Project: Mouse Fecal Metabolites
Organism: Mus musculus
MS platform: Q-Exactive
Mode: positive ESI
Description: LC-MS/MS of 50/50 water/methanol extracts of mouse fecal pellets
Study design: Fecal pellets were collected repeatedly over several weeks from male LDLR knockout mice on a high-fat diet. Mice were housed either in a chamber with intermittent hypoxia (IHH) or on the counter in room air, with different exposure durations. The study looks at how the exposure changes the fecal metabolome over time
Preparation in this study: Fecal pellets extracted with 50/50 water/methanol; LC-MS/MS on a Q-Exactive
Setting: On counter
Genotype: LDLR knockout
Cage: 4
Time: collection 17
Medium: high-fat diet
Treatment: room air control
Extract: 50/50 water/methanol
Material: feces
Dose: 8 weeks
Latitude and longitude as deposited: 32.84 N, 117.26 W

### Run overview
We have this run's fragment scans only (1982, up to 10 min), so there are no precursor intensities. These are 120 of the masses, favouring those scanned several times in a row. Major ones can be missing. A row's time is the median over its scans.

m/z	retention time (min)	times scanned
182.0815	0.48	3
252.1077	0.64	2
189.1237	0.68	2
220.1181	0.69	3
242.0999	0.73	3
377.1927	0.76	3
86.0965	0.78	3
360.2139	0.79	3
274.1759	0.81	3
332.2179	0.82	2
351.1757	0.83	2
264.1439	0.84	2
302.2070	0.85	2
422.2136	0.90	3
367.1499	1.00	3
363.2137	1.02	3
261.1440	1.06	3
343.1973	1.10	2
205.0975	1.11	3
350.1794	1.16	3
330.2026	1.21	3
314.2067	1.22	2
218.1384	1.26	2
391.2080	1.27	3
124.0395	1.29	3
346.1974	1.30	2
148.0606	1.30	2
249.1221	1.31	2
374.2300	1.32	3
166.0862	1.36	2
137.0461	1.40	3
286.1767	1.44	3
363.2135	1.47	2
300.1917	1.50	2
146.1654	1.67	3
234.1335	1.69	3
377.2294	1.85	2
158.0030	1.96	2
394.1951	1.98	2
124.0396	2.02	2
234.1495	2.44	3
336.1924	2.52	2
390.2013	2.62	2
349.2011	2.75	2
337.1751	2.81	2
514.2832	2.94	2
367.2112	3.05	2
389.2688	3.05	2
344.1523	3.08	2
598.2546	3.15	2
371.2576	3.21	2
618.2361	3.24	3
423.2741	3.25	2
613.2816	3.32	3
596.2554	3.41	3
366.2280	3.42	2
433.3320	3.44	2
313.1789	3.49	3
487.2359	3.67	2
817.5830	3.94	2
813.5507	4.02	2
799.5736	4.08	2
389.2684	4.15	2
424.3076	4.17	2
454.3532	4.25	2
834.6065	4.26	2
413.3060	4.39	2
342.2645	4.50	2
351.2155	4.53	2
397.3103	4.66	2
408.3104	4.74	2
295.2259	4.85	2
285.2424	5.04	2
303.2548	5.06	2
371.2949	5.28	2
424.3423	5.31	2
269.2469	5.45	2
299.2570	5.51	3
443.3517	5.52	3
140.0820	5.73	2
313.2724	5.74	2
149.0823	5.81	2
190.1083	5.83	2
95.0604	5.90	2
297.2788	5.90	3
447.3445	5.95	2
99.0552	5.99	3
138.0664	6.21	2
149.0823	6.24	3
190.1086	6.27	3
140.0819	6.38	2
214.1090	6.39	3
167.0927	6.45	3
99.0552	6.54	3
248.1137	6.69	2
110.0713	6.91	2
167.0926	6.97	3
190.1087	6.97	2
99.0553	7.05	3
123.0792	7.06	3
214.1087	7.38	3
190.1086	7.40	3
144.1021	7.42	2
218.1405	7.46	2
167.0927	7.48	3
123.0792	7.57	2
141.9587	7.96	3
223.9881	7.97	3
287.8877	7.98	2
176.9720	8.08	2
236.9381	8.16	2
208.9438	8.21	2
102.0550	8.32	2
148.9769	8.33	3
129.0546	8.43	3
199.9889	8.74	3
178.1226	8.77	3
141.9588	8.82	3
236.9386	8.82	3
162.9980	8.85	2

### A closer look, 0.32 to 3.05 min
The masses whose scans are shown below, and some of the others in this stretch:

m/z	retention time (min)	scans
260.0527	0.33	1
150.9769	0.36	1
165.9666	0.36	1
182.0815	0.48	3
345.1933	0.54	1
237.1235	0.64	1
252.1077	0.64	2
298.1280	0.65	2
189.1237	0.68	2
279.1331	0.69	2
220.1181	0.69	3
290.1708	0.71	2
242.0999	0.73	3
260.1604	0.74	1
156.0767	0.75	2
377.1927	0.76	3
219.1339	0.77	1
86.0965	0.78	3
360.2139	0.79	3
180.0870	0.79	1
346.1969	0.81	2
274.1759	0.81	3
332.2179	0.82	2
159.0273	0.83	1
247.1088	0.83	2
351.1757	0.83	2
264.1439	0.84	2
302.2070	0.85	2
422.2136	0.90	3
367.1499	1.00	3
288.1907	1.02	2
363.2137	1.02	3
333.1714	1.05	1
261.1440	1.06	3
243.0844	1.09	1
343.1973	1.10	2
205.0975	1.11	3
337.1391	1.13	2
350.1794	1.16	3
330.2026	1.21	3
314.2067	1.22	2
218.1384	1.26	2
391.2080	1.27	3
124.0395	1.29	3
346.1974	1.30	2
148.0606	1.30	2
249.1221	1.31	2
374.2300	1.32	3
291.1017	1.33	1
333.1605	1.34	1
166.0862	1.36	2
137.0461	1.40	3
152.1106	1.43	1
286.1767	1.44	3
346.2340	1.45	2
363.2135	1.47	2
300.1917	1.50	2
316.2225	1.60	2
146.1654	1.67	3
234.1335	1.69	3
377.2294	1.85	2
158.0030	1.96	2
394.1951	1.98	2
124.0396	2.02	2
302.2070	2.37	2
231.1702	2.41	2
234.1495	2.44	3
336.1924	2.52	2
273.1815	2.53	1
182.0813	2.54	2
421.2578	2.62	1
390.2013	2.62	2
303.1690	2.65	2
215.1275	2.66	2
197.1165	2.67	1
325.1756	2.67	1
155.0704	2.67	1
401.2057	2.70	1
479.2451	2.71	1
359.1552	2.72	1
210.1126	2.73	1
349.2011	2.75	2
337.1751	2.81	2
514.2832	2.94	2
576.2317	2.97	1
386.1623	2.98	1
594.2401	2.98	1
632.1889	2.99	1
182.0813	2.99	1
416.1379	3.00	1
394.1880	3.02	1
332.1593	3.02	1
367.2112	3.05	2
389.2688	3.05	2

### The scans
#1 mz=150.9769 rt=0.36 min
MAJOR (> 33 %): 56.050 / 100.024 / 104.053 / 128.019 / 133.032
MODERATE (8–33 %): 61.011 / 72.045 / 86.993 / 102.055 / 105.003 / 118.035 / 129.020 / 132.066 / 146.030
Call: No annotation.

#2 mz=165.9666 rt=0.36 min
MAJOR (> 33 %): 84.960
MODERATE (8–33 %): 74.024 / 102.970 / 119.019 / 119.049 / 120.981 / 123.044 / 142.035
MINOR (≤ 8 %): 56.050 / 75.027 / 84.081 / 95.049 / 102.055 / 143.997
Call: Unassigned.

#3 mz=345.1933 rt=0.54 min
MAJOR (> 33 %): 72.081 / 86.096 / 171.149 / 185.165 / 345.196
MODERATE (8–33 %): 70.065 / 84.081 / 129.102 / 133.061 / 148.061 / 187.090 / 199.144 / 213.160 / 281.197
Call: Fragments with one fitting formula: 86.096 C5H12N+, 84.081 C5H10N+, 72.081 C4H10N+, 70.065 C4H8N+. Ranked ion formulas (unconfirmed): C16H30N2O4P+, score 0.14; C18H25N4O3+, score 0.10.

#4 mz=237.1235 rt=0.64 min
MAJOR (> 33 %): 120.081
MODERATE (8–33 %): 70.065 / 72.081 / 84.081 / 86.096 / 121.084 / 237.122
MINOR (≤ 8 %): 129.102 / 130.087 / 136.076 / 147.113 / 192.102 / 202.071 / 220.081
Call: Likely formula C12H16N2O3 ([M+H]+, ion C12H17N2O3+). (p = 0.93).
Fragment ions: 70.065: C4H8N+ (loss of C8H9NO3); 72.081: C4H10N+ (loss of C8H7NO3); 84.081: C5H10N+ (loss of C7H7NO3); 86.096: C5H12N+ (loss of C7H5NO3); 120.081: C8H10N+ (loss of C4H7NO3); 129.102: C6H13N2O+ (loss of C6H4O2); 130.087: C6H12NO2+ (loss of C6H5NO); 136.076: C8H10NO+ (loss of C4H7NO2); 192.102: C11H14NO2+ (loss of CH3NO); 237.122: C12H17N2O3+ (precursor)

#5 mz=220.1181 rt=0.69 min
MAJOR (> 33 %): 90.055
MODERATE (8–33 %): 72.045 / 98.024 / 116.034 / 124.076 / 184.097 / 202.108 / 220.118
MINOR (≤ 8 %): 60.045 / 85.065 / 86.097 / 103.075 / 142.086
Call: pantothenic acid, C9H17NO5, [M+H]+, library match (level 2). SMILES CC(C)(CO)C(O)C(=O)NCCC(=O)O. Compound class: Organic oxygen compounds / Organooxygen compounds.
Fragment ions: 72.045: C3H6NO+ (loss of C6H12O4); 85.065: C5H9O+ (loss of C4H9NO4); 86.097: C5H12N+ (loss of C4H6O5); 90.055: C3H8NO2+ (loss of C6H10O3); 98.024: C4H4NO2+; 103.075: C5H11O2+ from *C(O)C(C)(C)CO; 116.034: C4H6NO3+ from *C(=O)NCCC(=O)O; 124.076: C7H10NO+; 142.086: C7H12NO2+ (loss of C2H6O3); 184.097: C9H14NO3+ (loss of 2 H2O); 202.108: C9H16NO4+ (loss of H2O); 220.118: C9H18NO5+ (precursor)

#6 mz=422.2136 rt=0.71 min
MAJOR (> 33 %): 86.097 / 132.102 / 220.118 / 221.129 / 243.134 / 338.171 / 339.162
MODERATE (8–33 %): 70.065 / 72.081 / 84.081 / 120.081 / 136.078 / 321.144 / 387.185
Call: Ion formula probably C17H32N3O9+. Another ion of the same compound would help confirm this. (p = 0.60).
Fragment ions: 70.065: C4H8N+; 72.081: C4H10N+; 84.081: C5H10N+; 86.097: C5H12N+; 120.081: C8H10N+; 132.102: C6H14NO2+; 220.118: C9H18NO5+; 221.129: C12H17N2O2+; 243.134: C11H19N2O4+ (loss of C6H13NO5); 321.144: C16H21N2O5+; 338.171: C16H24N3O5+

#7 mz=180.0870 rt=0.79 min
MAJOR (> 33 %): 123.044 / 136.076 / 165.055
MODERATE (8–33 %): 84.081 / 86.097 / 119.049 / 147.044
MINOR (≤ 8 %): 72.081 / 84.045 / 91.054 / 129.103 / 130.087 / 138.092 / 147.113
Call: Ion formula probably C6H14NO5+. This scan alone may not settle the call. Much of the strong signal is not assigned to this ion.

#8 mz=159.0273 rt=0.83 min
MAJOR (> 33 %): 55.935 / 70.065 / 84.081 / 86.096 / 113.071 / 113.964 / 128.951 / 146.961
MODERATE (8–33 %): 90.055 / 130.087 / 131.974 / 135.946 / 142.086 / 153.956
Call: Ion formula probably C5H4N4NaO+. Another ion of the same compound would help confirm this. Much of the strong signal is not assigned to this ion.

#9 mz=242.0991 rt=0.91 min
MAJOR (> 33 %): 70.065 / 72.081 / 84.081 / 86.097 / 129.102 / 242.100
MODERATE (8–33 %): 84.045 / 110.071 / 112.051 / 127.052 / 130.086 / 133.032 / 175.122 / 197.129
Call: This mass peaks at the same time as that of scan 5, and together they fit one molecule, C9H17NO5, as [M+H]+ there and [M+Na]+ here. [M+Na]+ of C9H17NO5; best candidate, uncertain: pantothenic acid, CC(C)(CO)C(O)C(=O)NCCC(=O)O. (p = 0.62).
Fragment ions: 70.065: C4H8N+ (loss of C5H9NaO5); 72.081: C4H10N+ (loss of C5H7NaO5); 84.045: C4H6NO+ (loss of C5H11NaO4); 84.081: C5H10N+ (loss of C4H7NaO5); 86.097: C5H12N+ (loss of C4H5NaO5); 130.086: C6H12NO2+ (loss of C3H5NaO3); 242.100: C9H17NNaO5+ (precursor)
Chance of each structure for C9H17NO5 [M+Na]+: pantothenic acid, CC(C)(CO)C(O)C(=O)NCCC(=O)O, p=0.62; not listed, p=0.38

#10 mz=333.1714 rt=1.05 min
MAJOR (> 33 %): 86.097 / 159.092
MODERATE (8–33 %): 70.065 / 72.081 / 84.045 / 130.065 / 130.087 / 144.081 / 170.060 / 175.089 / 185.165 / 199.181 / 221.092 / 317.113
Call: Fragments with one fitting formula: 144.081 C10H10N+, 130.065 C9H8N+, 86.097 C5H12N+, 84.045 C4H6NO+, 72.081 C4H10N+, 70.065 C4H8N+.

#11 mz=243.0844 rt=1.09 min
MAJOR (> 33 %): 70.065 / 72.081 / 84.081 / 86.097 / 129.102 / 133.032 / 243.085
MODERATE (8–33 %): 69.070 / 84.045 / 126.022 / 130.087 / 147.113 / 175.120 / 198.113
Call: Ion formula C10H12N4NaO2+; adduct and structure open. Another ion of the same compound would help confirm this.

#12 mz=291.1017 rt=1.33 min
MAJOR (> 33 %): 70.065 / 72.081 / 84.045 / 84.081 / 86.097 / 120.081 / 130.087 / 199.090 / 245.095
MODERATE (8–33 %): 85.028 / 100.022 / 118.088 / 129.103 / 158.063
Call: Ion formula probably C11H19N2O5S+. (p = 0.52).
Fragment ions: 70.065: C4H8N+; 72.081: C4H10N+; 84.045: C4H6NO+; 84.081: C5H10N+; 85.028: C4H5O2+; 86.097: C5H12N+; 100.022: C4H6NS+ (loss of C7H13NO5); 120.081: C8H10N+ (loss of C3H9NO5S); 129.103: C6H13N2O+ (loss of C5H6O4S); 130.087: C6H12NO2+ (loss of C5H7NO3S); 158.063: C7H12NOS+ (loss of C4H7NO4); 199.090: C9H15N2OS+ (loss of C2H4O4); 245.095: C10H17N2O3S+ (loss of CH2O2)

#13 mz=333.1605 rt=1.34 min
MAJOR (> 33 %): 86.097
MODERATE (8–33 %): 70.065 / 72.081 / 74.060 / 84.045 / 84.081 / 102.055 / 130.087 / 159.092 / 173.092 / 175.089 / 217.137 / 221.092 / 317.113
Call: Fragments with one fitting formula: 159.092 C10H11N2+, 102.055 C4H8NO2+, 86.097 C5H12N+, 84.081 C5H10N+, 84.045 C4H6NO+, 74.060 C3H8NO+, 72.081 C4H10N+, 70.065 C4H8N+.

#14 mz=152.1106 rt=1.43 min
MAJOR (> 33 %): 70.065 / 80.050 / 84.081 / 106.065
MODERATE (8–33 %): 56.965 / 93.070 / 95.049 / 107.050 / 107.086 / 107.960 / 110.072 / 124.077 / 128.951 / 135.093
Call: No annotation.

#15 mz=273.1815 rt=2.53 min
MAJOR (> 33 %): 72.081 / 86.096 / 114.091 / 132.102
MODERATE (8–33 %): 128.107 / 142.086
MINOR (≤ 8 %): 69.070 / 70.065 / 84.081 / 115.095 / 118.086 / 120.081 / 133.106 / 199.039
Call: Likely formula C13H24N2O4 ([M+H]+, ion C13H25N2O4+). (p = 1.00). Class: Carboxylic acids and derivatives.
Fragment ions: 69.070: C5H9+; 70.065: C4H8N+; 72.081: C4H10N+; 84.081: C5H10N+ (loss of C8H15NO4); 86.096: C5H12N+ (loss of C8H13NO4); 114.091: C6H12NO+ (loss of C7H13NO3); 118.086: C5H12NO2+ (loss of C8H13NO2); 120.081: C8H10N+; 128.107: C7H14NO+ (loss of C6H11NO3); 132.102: C6H14NO2+ (loss of C7H11NO2); 142.086: C7H12NO2+ (loss of C6H13NO2)

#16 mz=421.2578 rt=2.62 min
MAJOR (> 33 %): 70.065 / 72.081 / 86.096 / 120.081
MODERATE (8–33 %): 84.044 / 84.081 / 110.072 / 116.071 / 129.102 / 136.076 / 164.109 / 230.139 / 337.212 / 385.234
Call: Fragments with one fitting formula: 120.081 C8H10N+, 116.071 C5H10NO2+, 86.096 C5H12N+, 84.081 C5H10N+, 84.044 C4H6NO+, 72.081 C4H10N+, 70.065 C4H8N+.

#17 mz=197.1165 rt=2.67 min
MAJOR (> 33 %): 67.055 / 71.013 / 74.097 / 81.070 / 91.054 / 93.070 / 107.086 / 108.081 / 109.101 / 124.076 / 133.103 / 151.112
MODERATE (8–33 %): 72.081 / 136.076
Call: Mass differences fit CH2O2 to 151.112. Fragments with one fitting formula: 109.101 C8H13+, 107.086 C8H11+, 93.070 C7H9+, 91.054 C7H7+, 81.070 C6H9+, 74.097 C4H12N+, 72.081 C4H10N+, 71.013 C3H3O2+, 67.055 C5H7+.

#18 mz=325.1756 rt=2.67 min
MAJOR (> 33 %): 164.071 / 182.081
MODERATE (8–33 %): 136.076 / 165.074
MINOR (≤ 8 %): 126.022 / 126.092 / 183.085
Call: Ion formula probably C19H26NaO3+. Another ion of the same compound would help confirm this. Much of the strong signal is not assigned to this ion.

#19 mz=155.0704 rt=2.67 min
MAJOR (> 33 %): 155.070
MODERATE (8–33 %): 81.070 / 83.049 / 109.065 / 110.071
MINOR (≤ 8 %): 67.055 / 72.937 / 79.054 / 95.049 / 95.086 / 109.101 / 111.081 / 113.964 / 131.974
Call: Ion formula C8H11O3+; adduct and structure open. (p = 1.00).
Fragment ions: 67.055: C5H7+ (loss of C3H4O3); 79.054: C6H7+ (loss of C2H4O3); 81.070: C6H9+ (loss of C2H2O3); 83.049: C5H7O+ (loss of C3H4O2); 95.049: C6H7O+ (loss of C2H4O2); 109.065: C7H9O+ (loss of CH2O2); 111.081: C7H11O+ (loss of CO2); 155.070: C8H11O3+ (precursor)
Chance of each structure for C8H10O3 [M+H]+: hexahydrophthalic anhydride, O=C1OC(=O)C2CCCCC12, p=0.30; not listed, p=0.70

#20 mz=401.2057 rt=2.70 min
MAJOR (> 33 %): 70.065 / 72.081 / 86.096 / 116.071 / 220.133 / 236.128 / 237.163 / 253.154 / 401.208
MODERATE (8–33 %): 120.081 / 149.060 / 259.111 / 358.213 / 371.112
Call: Likely formula C22H28N2O5 ([M+H]+, ion C22H29N2O5+). (p = 0.87).
Fragment ions: 70.065: C4H8N+; 72.081: C4H10N+; 86.096: C5H12N+; 116.071: C5H10NO2+; 120.081: C8H10N+; 149.060: C9H9O2+; 220.133: C13H18NO2+ (loss of C9H11NO3); 236.128: C13H18NO3+ (loss of C9H11NO2); 237.163: C18H21+ (loss of C4H8N2O5); 253.154: C13H21N2O3+ (loss of C9H8O2); 259.111: C19H15O+; 401.208: C22H29N2O5+ (precursor)
Chance of each structure for C22H28N2O5 [M+H]+: O=C(CCc1ccc(O)cc1)NCCCCNC(=O)CCc1ccc(O)c(O)c1 (in silico), p=0.22; not listed, p=0.78

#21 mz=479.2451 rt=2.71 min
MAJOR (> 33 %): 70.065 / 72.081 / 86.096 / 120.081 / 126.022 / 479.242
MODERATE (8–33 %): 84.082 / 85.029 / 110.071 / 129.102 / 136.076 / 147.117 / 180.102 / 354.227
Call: Fragments with one fitting formula: 147.117 C11H15+, 120.081 C8H10N+, 86.096 C5H12N+, 85.029 C4H5O2+, 84.082 C5H10N+, 72.081 C4H10N+, 70.065 C4H8N+.

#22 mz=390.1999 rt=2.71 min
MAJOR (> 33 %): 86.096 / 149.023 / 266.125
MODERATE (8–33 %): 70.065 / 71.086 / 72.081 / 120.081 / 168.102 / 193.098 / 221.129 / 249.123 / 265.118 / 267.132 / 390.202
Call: Fragments with one fitting formula: 120.081 C8H10N+, 86.096 C5H12N+, 72.081 C4H10N+, 71.086 C5H11+, 70.065 C4H8N+.

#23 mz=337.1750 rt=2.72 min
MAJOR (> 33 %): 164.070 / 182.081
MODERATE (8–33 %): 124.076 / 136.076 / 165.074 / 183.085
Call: Likely formula C17H24N2O5 ([M+H]+, ion C17H25N2O5+). This scan alone may not settle the call. (p = 0.80).
Fragment ions: 124.076: C7H10NO+; 136.076: C8H10NO+; 164.070: C9H10NO2+ (loss of C8H15NO3); 182.081: C9H12NO3+ (loss of C8H13NO2)

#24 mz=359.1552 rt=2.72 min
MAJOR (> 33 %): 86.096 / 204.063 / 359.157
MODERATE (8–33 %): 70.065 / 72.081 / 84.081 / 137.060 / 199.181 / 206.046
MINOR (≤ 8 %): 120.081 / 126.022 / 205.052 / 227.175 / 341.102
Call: Appears at about the same time as scan 23, and the two masses fit one molecule, C17H24N2O5, as [M+H]+ there and [M+Na]+ here. The ion is then C17H24N2NaO5+.
Fragment ions: 70.065: C4H8N+; 72.081: C4H10N+; 84.081: C5H10N+; 86.096: C5H12N+; 120.081: C8H10N+; 137.060: C8H9O2+; 204.063: C9H11NNaO3+ (loss of C8H13NO2); 206.046: C10H8NO4+ (loss of C7H16NNaO); 359.157: C17H24N2NaO5+ (precursor)

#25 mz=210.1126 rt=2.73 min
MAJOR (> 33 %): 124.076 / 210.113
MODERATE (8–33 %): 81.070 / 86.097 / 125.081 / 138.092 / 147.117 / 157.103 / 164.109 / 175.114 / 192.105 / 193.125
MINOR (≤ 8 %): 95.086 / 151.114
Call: Likely formula C11H15NO3 ([M+H]+, ion C11H16NO3+). (p = 0.81).
Fragment ions: 81.070: C6H9+ (loss of C5H7NO3); 86.097: C5H12N+ (loss of C6H4O3); 95.086: C7H11+ (loss of C4H5NO3); 124.076: C7H10NO+ (loss of C4H6O2); 138.092: C8H12NO+ (loss of C3H4O2); 210.113: C11H16NO3+ (precursor)

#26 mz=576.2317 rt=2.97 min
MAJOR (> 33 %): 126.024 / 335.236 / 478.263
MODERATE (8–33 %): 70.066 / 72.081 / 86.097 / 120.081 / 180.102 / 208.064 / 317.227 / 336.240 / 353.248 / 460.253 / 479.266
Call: Fragments with one fitting formula: 120.081 C8H10N+, 86.097 C5H12N+, 72.081 C4H10N+, 70.066 C4H8N+.

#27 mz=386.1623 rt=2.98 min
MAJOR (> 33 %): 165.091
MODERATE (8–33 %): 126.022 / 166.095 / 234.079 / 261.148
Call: [M+H]+ of C18H27NO6S; best candidate, uncertain: alpha-CEHC taurine, Cc1c(C)c2c(c(C)c1O)CCC(C)(CCC(=O)NCCS(=O)(=O)O)O2. (p = 0.68). Class: Benzopyrans.
Fragment ions: 126.022: C2H8NO3S+; 165.091: C10H13O2+; 234.079: C9H16NO4S+ (loss of C9H12O2); 261.148: C16H21O3+ (loss of C2H7NO3S)
Chance of each structure for C18H27NO6S [M+H]+: alpha-CEHC taurine, Cc1c(C)c2c(c(C)c1O)CCC(C)(CCC(=O)NCCS(=O)(=O)O)O2, p=0.68; not listed, p=0.32

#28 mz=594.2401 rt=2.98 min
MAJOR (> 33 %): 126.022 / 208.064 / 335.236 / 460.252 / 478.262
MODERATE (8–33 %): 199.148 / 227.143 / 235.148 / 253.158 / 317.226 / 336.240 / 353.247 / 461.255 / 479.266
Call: Likely formula C26H43NO10S2 ([M+H]+, ion C26H44NO10S2+). (p = 0.75). Class: Steroids and steroid derivatives.
Fragment ions: 126.022: C2H8NO3S+; 199.148: C15H19+; 208.064: C7H14NO4S+; 227.143: C16H19O+; 235.148: C18H19+; 253.158: C18H21O+; 317.226: C24H29+; 335.236: C24H31O+; 353.247: C24H33O2+

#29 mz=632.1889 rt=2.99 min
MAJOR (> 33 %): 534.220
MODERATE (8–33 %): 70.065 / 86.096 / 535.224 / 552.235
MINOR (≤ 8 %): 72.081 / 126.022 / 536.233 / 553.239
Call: Mass differences fit SO3 to 552.235. Fragments with one fitting formula: 86.096 C5H12N+, 70.065 C4H8N+.

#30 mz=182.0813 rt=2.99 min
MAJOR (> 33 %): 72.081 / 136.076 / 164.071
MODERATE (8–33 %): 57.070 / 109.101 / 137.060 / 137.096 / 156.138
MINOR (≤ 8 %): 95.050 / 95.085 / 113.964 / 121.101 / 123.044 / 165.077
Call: Ion formula C9H12NO3+; adduct and structure open.

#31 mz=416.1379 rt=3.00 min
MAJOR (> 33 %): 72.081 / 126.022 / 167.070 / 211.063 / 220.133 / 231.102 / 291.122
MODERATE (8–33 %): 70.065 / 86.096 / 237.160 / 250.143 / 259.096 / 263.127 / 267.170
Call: Likely formula C18H25NO8S ([M+H]+, ion C18H26NO8S+). (p = 0.76).
Fragment ions: 70.065: C4H8N+; 72.081: C4H10N+; 86.096: C5H12N+; 126.022: C2H8NO3S+; 167.070: C9H11O3+; 211.063: C7H15O5S+; 220.133: C13H18NO2+ (loss of C5H8O6S); 231.102: C14H15O3+ (loss of C4H11NO5S); 250.143: C14H20NO3+ (loss of C4H6O5S); 259.096: C15H15O4+; 263.127: C15H19O4+ (loss of C3H7NO4S); 291.122: C16H19O5+ (loss of C2H7NO3S)
Chance of each structure for C18H25NO8S [M+H]+: COC1=C(OC)C(=O)C(CC=C(C)CCC(=O)NCCS(=O)(=O)O)=C(C)C1=O (in silico), p=0.21; not listed, p=0.79

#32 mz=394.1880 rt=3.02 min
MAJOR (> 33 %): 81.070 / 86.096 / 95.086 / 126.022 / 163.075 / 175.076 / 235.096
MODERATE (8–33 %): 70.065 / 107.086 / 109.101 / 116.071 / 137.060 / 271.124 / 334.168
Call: Ion formula probably C20H28NO7+. This scan alone may not settle the call. (p = 0.88).
Fragment ions: 81.070: C6H9+; 95.086: C7H11+; 107.086: C8H11+; 109.101: C8H13+; 137.060: C8H9O2+; 163.075: C10H11O2+; 175.076: C11H11O2+; 235.096: C13H15O4+ (loss of C7H13NO3); 334.168: C18H24NO5+ (loss of C2H4O2)

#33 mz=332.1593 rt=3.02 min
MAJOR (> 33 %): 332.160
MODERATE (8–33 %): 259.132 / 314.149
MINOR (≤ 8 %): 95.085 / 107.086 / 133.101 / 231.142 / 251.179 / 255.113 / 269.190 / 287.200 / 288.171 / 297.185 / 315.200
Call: Likely formula C17H21N3O4 ([M+H]+, ion C17H22N3O4+). This scan alone may not settle the call. (p = 0.77).
Fragment ions: 95.085: C7H11+; 107.086: C8H11+; 133.101: C10H13+ (loss of C7H9N3O4); 255.113: C15H15N2O2+ (loss of C2H7NO2); 259.132: C16H19O3+ (loss of CH3N3O); 288.171: C16H22N3O2+ (loss of CO2); 314.149: C17H20N3O3+ (loss of H2O); 332.160: C17H22N3O4+ (precursor)
Chance of each structure for C17H18N2O4 [M+NH4]+: DMCM, CCc1c(C(=O)OC)ncc2[nH]c3cc(OC)c(OC)cc3c12, p=0.15; not listed, p=0.85

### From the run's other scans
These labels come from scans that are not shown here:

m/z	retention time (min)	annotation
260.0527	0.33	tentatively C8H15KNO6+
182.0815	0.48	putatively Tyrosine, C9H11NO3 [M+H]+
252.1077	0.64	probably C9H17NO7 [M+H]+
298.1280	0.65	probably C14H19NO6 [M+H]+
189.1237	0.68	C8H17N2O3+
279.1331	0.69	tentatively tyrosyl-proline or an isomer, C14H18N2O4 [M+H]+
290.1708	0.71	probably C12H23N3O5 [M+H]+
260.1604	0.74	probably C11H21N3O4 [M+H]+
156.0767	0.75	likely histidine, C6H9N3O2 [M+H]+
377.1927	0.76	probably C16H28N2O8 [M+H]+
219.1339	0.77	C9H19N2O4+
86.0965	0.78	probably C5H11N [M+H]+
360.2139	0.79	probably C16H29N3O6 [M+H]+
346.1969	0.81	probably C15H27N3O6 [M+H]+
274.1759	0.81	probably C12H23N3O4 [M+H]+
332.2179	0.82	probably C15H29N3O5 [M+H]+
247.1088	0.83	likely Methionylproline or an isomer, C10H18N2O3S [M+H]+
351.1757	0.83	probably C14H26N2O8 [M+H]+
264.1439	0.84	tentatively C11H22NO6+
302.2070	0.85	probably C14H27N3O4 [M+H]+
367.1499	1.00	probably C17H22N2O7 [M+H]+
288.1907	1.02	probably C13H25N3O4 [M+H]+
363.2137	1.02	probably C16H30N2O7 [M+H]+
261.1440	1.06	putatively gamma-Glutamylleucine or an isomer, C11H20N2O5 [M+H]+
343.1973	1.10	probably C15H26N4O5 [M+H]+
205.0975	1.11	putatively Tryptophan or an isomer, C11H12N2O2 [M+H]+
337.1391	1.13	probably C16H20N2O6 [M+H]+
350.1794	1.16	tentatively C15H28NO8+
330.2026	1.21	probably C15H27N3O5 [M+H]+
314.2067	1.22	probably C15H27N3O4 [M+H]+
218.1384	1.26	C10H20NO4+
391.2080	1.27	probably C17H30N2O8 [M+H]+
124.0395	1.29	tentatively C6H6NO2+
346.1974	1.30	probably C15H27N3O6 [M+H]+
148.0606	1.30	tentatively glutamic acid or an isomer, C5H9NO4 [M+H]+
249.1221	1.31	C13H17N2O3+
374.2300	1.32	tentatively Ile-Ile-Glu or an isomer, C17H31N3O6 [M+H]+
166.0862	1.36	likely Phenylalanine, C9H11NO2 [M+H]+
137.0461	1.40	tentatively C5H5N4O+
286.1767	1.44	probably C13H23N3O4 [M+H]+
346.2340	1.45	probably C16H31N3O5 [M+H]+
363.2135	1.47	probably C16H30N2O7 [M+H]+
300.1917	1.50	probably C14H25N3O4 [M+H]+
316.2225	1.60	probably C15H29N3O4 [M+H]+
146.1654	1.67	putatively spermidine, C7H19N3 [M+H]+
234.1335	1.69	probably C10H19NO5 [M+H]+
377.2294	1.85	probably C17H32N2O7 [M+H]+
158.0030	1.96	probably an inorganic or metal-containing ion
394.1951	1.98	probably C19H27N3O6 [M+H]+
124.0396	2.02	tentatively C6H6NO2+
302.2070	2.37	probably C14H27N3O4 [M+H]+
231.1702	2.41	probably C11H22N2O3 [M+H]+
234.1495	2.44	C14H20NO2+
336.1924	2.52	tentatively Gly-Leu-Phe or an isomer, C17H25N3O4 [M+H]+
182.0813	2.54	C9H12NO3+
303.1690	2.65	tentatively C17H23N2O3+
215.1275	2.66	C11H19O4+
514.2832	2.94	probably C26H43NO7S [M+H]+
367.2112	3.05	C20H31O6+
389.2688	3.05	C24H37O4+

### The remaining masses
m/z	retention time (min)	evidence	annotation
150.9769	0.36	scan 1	unlabelled
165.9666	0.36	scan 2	unlabelled
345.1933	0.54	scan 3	unlabelled
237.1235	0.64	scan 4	probably C12H16N2O3 [M+H]+
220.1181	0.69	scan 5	putatively pantothenic acid, C9H17NO5 [M+H]+
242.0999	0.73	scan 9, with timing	probably [M+Na]+ of the molecule that gives 220.1181 (putatively pantothenic acid)
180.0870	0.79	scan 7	tentatively C6H14NO5+ (the spectrum may be mixed)
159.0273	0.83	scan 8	tentatively C5H4N4NaO+ (the spectrum may be mixed)
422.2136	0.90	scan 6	tentatively C17H32N3O9+
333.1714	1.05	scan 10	unlabelled
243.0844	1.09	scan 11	probably C10H12N4NaO2+
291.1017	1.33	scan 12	tentatively C11H19N2O5S+
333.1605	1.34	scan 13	unlabelled
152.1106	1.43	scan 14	unlabelled
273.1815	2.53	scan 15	probably C13H24N2O4 [M+H]+
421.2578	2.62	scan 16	unlabelled
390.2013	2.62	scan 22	unlabelled
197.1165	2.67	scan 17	unlabelled
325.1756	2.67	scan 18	tentatively C19H26NaO3+ (the spectrum may be mixed)
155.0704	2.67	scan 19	C8H11O3+
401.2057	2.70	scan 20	probably C22H28N2O5 [M+H]+
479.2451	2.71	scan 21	unlabelled
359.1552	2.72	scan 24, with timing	probably [M+Na]+ of the molecule that gives 337.1751 (C17H24N2O5)
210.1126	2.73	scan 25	probably C11H15NO3 [M+H]+
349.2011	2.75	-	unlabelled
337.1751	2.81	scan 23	probably C17H24N2O5 [M+H]+
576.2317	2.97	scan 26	unlabelled
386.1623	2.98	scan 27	tentatively alpha-CEHC taurine, C18H27NO6S [M+H]+
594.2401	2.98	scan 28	probably C26H43NO10S2 [M+H]+
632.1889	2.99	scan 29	unlabelled
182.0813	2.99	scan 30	probably C9H12NO3+
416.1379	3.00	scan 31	probably C18H25NO8S [M+H]+
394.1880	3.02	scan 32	tentatively C20H28NO7+
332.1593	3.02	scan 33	probably C17H21N3O4 [M+H]+

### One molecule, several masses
- At 0.69 min, 2 masses probably come from one molecule, putatively pantothenic acid (C9H17NO5): 220.1181 [M+H]+ and 242.0999 [M+Na]+.
- At 2.81 min, 2 masses probably come from one molecule, C17H24N2O5: 337.1751 [M+H]+ and 359.1552 [M+Na]+.